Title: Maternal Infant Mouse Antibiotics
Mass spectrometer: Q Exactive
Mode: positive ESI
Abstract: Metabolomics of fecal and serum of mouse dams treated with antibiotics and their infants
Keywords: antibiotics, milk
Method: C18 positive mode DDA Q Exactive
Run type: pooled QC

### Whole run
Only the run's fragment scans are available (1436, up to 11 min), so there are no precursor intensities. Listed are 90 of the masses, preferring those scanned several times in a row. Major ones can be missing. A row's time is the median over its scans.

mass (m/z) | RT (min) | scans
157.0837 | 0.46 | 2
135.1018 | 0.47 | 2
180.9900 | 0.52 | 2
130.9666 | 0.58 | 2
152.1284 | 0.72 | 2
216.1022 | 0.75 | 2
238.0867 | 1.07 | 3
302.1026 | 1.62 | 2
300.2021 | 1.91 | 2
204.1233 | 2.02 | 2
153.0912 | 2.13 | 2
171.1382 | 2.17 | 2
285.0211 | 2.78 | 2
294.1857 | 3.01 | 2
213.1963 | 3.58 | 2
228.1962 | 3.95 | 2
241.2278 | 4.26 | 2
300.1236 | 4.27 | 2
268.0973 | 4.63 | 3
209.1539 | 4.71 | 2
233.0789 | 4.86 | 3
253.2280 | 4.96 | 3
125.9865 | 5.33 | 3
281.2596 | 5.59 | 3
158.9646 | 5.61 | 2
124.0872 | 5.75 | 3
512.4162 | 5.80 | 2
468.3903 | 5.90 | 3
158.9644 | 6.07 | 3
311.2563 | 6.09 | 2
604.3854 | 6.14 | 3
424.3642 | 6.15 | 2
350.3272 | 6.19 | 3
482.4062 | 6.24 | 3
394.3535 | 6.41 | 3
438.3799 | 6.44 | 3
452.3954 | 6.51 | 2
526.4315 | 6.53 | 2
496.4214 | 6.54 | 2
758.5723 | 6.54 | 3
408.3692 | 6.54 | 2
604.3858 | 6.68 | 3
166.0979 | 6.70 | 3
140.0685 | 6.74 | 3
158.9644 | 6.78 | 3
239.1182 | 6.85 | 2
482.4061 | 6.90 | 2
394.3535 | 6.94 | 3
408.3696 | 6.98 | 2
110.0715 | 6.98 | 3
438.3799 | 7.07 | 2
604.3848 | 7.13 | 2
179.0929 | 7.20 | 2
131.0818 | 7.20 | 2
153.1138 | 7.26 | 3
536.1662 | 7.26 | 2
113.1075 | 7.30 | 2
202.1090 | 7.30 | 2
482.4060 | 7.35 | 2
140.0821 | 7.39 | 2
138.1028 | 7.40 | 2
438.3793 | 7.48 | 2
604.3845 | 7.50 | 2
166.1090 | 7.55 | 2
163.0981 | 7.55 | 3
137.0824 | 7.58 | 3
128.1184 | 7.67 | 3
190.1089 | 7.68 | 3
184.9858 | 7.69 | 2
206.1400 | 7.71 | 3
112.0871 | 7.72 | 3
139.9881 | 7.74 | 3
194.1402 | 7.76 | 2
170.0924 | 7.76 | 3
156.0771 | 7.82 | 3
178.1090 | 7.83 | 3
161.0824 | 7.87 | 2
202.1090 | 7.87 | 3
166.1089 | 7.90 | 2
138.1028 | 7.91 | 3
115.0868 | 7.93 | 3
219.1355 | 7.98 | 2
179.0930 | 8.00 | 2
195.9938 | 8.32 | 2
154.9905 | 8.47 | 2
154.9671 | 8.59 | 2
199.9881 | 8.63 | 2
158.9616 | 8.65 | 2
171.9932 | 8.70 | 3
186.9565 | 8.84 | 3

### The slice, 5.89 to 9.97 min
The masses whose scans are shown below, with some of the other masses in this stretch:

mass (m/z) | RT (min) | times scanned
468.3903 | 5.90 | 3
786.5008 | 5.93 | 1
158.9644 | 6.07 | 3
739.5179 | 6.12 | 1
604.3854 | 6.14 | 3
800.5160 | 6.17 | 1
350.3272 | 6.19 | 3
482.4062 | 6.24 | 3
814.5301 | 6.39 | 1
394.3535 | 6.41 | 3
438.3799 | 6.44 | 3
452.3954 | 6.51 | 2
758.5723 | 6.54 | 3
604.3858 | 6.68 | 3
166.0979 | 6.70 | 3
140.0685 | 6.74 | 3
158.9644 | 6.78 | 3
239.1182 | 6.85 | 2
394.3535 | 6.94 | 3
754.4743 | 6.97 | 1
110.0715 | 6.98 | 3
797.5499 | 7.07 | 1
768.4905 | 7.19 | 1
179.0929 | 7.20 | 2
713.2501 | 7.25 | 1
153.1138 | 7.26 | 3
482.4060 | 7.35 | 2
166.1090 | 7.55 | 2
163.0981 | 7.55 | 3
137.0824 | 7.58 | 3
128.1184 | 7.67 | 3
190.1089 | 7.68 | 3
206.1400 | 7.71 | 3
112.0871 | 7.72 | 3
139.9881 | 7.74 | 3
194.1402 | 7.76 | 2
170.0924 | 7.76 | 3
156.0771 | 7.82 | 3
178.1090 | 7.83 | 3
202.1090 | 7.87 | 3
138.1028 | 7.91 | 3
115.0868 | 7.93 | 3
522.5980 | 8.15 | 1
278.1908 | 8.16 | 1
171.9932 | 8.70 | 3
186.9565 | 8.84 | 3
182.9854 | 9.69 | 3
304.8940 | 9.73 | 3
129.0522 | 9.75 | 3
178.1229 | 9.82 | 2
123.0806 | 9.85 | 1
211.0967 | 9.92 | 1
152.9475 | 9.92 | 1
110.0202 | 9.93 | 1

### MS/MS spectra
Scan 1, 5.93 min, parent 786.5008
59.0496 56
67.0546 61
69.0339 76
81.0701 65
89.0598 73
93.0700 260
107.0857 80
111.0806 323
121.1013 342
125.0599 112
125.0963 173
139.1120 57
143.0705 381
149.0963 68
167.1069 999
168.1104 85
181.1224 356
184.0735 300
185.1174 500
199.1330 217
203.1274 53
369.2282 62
C41H68O13, [M+NH4]+, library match (level 2). SMILES CCC(O)CC1CCC(C(C)C(=O)OC(C)CC2CCC(C(C)C(=O)OC(C)CC3CCC(C(C)C(=O)OC(C)CC4CCC(C(C)C(=O)O)O4)O3)O2)O1.
Peak assignments: 203.1274: C10H19O4+; 199.1330: C11H19O3+; 185.1174: C10H17O3+; 181.1224: C11H17O2+; 167.1069: C10H15O2+; 149.0963: C10H13O+; 143.0705: C7H11O3+; 139.1120: C9H15O+; 125.0963: C8H13O+; 125.0599: C7H9O2+; 121.1013: C9H13+; 111.0806: C7H11O+; 107.0857: C8H11+; 93.0700: C7H9+; 81.0701: C6H9+; 69.0339: C4H5O+; 67.0546: C5H7+

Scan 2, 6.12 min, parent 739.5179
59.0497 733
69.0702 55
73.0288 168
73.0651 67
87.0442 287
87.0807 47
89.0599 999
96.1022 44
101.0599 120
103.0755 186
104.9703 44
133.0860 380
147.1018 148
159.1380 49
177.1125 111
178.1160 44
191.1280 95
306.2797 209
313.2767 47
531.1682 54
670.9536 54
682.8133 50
Fragments with one fitting formula: 147.1018 C7H15O3+, 133.0860 C6H13O3+, 103.0755 C5H11O2+, 101.0599 C5H9O2+, 89.0599 C4H9O2+, 87.0442 C4H7O2+, 73.0651 C4H9O+, 73.0288 C3H5O2+, 69.0702 C5H9+, 59.0497 C3H7O+.

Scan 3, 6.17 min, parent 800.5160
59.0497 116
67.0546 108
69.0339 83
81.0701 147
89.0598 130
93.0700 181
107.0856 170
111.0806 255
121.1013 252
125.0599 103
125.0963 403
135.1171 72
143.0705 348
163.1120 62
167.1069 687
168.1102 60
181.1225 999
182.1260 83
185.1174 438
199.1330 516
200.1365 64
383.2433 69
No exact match. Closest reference: Dinactin, CCC1CC2CCC(O2)C(C)C(=O)OC(C)CC2CCC(O2)C(C)C(=O)OC(CC)CC2CCC(O2)C(C)C(=O)OC(C)CC2CCC(O2)C(C)C(=O)O1 ([M+NH4]+ 782.5049), shifted by +18.0106 (+H2O). Ion formula C42H74NO13+. The formula is firmer than the structure.
Peak assignments: 383.2433: C21H35O6+; 199.1330: C11H19O3+; 185.1174: C10H17O3+; 181.1225: C11H17O2+; 167.1069: C10H15O2+; 163.1120: C11H15O+; 143.0705: C7H11O3+; 125.0963: C8H13O+; 125.0599: C7H9O2+; 121.1013: C9H13+; 111.0806: C7H11O+; 107.0856: C8H11+; 93.0700: C7H9+; 89.0598: C4H9O2+; 81.0701: C6H9+; 69.0339: C4H5O+; 67.0546: C5H7+

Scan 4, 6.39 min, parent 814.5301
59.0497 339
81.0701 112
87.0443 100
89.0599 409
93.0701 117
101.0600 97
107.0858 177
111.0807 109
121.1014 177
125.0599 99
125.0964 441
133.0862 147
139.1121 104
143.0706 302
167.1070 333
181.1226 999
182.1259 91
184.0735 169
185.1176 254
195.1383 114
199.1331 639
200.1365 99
Composition C43H76NO13+; not identified further. Confidence 0.97.
Peak assignments: 199.1331: C11H19O3+; 195.1383: C12H19O2+; 185.1176: C10H17O3+; 181.1226: C11H17O2+; 167.1070: C10H15O2+; 143.0706: C7H11O3+; 139.1121: C9H15O+; 133.0862: C6H13O3+; 125.0964: C8H13O+; 125.0599: C7H9O2+; 121.1014: C9H13+; 111.0807: C7H11O+; 107.0858: C8H11+; 101.0600: C5H9O2+; 93.0701: C7H9+; 89.0599: C4H9O2+; 87.0443: C4H7O2+; 81.0701: C6H9+; 59.0497: C3H7O+

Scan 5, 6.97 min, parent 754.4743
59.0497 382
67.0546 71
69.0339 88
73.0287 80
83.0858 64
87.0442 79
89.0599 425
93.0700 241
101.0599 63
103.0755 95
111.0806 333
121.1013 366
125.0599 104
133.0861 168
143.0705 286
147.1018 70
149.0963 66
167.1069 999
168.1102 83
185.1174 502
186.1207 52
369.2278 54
C40H68NO12+; most likely C40H64O12 as [M+NH4]+. No structure assigned. Confidence 0.96.
Peak assignments: 369.2278: C20H33O6+; 185.1174: C10H17O3+; 167.1069: C10H15O2+; 149.0963: C10H13O+; 147.1018: C7H15O3+; 143.0705: C7H11O3+; 133.0861: C6H13O3+; 125.0599: C7H9O2+; 121.1013: C9H13+; 111.0806: C7H11O+; 103.0755: C5H11O2+; 101.0599: C5H9O2+; 93.0700: C7H9+; 89.0599: C4H9O2+; 87.0442: C4H7O2+; 83.0858: C6H11+; 73.0287: C3H5O2+; 69.0339: C4H5O+; 67.0546: C5H7+; 59.0497: C3H7O+

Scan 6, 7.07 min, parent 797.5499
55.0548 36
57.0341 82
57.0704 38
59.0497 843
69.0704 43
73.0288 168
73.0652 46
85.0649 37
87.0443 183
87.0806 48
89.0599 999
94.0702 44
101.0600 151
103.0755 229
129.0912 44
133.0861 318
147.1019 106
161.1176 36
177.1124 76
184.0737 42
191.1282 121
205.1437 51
Fragments with one fitting formula: 147.1019 C7H15O3+, 133.0861 C6H13O3+, 103.0755 C5H11O2+, 101.0600 C5H9O2+, 89.0599 C4H9O2+, 87.0443 C4H7O2+, 73.0288 C3H5O2+, 57.0341 C3H5O+.

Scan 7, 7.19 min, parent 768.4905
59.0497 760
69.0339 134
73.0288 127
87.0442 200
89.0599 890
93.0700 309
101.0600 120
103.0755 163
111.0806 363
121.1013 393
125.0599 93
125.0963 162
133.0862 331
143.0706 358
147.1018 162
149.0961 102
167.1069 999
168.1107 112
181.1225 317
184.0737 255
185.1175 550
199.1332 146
Monactin, CCC1CC2CCC(O2)C(C)C(=O)OC(C)CC2CCC(O2)C(C)C(=O)OC(C)CC2CCC(O2)C(C)C(=O)OC(C)CC2CCC(O2)C(C)C(=O)O1; C41H66O12, [M+NH4]+. No standard was run. Confidence 0.93.
Peak assignments: 199.1332: C11H19O3+; 185.1175: C10H17O3+; 181.1225: C11H17O2+; 167.1069: C10H15O2+; 149.0961: C10H13O+; 147.1018: C7H15O3+; 143.0706: C7H11O3+; 125.0963: C8H13O+; 125.0599: C7H9O2+; 121.1013: C9H13+; 111.0806: C7H11O+; 103.0755: C5H11O2+; 101.0600: C5H9O2+; 93.0700: C7H9+; 87.0442: C4H7O2+; 73.0288: C3H5O2+; 69.0339: C4H5O+; 59.0497: C3H7O+
Ranked candidates for C41H66O12 [M+NH4]+: Monactin, CCC1CC2CCC(O2)C(C)C(=O)OC(C)CC2CCC(O2)C(C)C(=O)OC(C)CC2CCC(O2)C(C)C(=O)OC(C)CC2CCC(O2)C(C)C(=O)O1 93%; none of these 7%

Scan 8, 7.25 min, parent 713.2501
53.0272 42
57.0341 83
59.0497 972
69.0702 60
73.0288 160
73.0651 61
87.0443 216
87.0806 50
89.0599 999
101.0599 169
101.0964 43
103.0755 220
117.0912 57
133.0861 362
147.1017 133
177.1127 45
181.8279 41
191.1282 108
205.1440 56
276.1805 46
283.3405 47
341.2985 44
Tentative formulas, best first: C29H45O20+ 0.72. Top candidate: [M+H]+ of C29H44O20. If C29H45O20+: assigned product ions: 205.1440 C10H21O4+, 191.1282 C9H19O4+, 177.1127 C8H17O4+, 147.1017 C7H15O3+, 133.0861 C6H13O3+, 117.0912 C6H13O2+, 103.0755 C5H11O2+, 101.0964 C6H13O+, 101.0599 C5H9O2+, 89.0599 C4H9O2+, 87.0806 C5H11O+, 87.0443 C4H7O2+, 73.0651 C4H9O+, 73.0288 C3H5O2+, 69.0702 C5H9+, 59.0497 C3H7O+, 57.0341 C3H5O+.

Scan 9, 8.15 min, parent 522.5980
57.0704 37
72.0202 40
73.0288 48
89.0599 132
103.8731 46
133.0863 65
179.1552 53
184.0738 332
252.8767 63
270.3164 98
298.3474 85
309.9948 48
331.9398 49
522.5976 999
Fragments with one fitting formula: 133.0863 C6H13O3+, 89.0599 C4H9O2+, 73.0288 C3H5O2+, 57.0704 C4H9+.

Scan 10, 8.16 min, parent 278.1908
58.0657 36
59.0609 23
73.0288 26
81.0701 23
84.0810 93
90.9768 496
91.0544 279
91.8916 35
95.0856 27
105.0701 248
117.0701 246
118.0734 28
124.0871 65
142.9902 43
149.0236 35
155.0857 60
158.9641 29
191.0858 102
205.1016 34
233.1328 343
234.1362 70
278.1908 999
Composition C20H24N+; not identified further. Confidence 1.00.
Peak assignments: 278.1908: C20H24N+ (precursor); 233.1328: C18H17+; 205.1016: C16H13+; 191.0858: C15H11+; 155.0857: C12H11+; 117.0701: C9H9+; 105.0701: C8H9+; 95.0856: C7H11+; 91.0544: C7H7+; 84.0810: C5H10N+; 81.0701: C6H9+; 58.0657: C3H8N+

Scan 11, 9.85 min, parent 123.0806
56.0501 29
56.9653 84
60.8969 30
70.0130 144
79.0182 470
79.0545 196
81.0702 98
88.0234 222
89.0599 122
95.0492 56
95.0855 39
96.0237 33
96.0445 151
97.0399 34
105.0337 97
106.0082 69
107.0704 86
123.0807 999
C8H11O+; most likely C8H10O as [M+H]+. No structure assigned.

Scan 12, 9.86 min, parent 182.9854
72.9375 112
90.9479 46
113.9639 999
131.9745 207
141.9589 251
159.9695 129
Reads as inorganic or metal-containing ion. Confidence 0.80.

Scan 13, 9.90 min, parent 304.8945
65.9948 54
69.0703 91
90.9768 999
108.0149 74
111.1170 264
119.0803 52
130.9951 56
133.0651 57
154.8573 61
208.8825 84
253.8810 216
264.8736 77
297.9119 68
Reads as inorganic or metal-containing ion. Confidence 0.80.

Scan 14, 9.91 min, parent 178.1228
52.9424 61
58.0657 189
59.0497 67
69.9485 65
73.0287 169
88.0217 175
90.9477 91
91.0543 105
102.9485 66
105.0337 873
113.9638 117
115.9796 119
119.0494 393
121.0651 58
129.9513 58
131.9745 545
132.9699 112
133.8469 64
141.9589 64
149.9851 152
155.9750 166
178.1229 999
Tentative composition C11H16NO+.

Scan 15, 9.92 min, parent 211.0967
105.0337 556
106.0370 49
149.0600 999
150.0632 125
[M+H]+ of C11H14O4; a weak lead is 2-(2-Hydroxyethoxy)ethyl benzoate, O=C(OCCOCCO)c1ccccc1 or something close to it. Confidence 0.52.
Peak assignments: 149.0600: C9H9O2+; 105.0337: C7H5O+
Ranked candidates for C11H14O4 [M+H]+: 2-(2-Hydroxyethoxy)ethyl benzoate, O=C(OCCOCCO)c1ccccc1 44%; none of these 56%

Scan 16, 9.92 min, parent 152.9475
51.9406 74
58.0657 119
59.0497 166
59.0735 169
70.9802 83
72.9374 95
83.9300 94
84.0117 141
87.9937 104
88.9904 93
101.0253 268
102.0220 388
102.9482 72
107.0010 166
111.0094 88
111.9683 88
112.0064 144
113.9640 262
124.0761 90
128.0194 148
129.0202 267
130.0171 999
Unknown.

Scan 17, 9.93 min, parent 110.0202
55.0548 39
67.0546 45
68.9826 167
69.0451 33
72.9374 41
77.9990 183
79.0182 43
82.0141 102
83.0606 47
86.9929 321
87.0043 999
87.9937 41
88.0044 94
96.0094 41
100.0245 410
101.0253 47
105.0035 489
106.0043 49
Reads as inorganic or metal-containing ion. Confidence 0.65.

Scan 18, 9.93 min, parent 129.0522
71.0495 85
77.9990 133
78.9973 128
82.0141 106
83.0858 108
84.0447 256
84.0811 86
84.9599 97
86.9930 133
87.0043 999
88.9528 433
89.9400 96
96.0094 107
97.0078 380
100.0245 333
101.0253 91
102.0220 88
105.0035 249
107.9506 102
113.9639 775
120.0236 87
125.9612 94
Tentative composition C4H10NaO3+. This ion alone may not settle the call. Some main peaks are unassigned, so the spectrum may be mixed.

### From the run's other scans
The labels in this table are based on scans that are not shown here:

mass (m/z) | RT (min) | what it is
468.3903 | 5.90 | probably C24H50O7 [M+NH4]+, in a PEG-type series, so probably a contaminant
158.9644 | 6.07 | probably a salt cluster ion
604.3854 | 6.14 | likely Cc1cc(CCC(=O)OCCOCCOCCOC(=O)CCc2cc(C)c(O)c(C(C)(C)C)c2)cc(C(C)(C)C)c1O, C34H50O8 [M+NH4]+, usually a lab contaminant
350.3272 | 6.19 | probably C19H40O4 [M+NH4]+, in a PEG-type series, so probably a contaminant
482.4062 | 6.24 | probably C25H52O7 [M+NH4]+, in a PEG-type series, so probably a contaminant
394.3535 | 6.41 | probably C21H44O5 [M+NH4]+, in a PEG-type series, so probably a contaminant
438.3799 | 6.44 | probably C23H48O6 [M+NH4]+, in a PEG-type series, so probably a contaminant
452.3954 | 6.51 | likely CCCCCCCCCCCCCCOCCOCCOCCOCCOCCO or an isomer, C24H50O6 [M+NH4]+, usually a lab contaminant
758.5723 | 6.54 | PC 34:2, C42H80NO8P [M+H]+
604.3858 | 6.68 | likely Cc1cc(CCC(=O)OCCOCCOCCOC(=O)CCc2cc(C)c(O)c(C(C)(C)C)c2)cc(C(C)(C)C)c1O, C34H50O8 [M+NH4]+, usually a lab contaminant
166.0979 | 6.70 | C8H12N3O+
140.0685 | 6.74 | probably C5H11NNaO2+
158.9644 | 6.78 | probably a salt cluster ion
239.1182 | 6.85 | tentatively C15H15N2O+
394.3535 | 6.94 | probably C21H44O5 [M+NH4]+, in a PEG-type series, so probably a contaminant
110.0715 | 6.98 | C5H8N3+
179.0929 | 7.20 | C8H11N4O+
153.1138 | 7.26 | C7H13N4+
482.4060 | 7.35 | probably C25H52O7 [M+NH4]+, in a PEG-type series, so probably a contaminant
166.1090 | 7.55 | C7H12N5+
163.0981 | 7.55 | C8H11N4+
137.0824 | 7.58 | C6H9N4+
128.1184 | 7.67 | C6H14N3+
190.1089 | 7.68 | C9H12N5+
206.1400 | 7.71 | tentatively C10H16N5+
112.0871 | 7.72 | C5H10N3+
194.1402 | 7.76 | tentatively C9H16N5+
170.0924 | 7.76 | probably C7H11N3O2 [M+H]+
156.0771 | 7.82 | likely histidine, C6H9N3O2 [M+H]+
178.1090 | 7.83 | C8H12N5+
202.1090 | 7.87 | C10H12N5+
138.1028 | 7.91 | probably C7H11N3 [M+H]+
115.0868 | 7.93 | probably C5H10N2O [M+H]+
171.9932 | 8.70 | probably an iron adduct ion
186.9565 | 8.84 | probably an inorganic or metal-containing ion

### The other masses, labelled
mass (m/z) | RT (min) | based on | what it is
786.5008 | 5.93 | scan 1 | putatively CCC(O)CC1CCC(C(C)C(=O)OC(C)CC2CCC(C(C)C(=O)OC(C)CC3CCC(C(C)C(=O)OC(C)CC4CCC(C(C)C(=O)O)O4)O3)O2)O1, C41H68O13 [M+NH4]+
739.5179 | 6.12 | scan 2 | unassigned
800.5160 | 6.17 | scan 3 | C42H74NO13+
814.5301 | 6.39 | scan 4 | C43H76NO13+
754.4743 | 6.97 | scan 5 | probably C40H64O12 [M+NH4]+
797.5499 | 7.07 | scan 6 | unassigned
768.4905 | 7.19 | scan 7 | Monactin, C41H66O12 [M+NH4]+
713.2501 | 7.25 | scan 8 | unassigned
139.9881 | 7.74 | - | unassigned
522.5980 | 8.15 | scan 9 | unassigned
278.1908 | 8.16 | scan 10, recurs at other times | C20H24N+ (perhaps background, or a peak's tail)
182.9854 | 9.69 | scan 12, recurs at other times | probably an inorganic or metal-containing ion (perhaps background, or a peak's tail)
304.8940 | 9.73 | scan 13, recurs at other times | probably an inorganic or metal-containing ion (perhaps background, or a peak's tail)
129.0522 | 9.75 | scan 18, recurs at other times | tentatively C4H10NaO3+ (the spectrum may be mixed) (perhaps background, or a peak's tail)
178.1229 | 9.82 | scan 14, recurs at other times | tentatively C11H16NO+ (perhaps background, or a peak's tail)
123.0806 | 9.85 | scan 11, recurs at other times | probably C8H10O [M+H]+ (perhaps background, or a peak's tail)
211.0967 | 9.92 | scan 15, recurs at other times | tentatively 2-(2-Hydroxyethoxy)ethyl benzoate or an isomer, C11H14O4 [M+H]+, usually a lab contaminant (perhaps background, or a peak's tail)
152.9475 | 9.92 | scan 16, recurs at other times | unassigned (perhaps background, or a peak's tail)
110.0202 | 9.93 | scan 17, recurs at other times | probably an inorganic or metal-containing ion (perhaps background, or a peak's tail)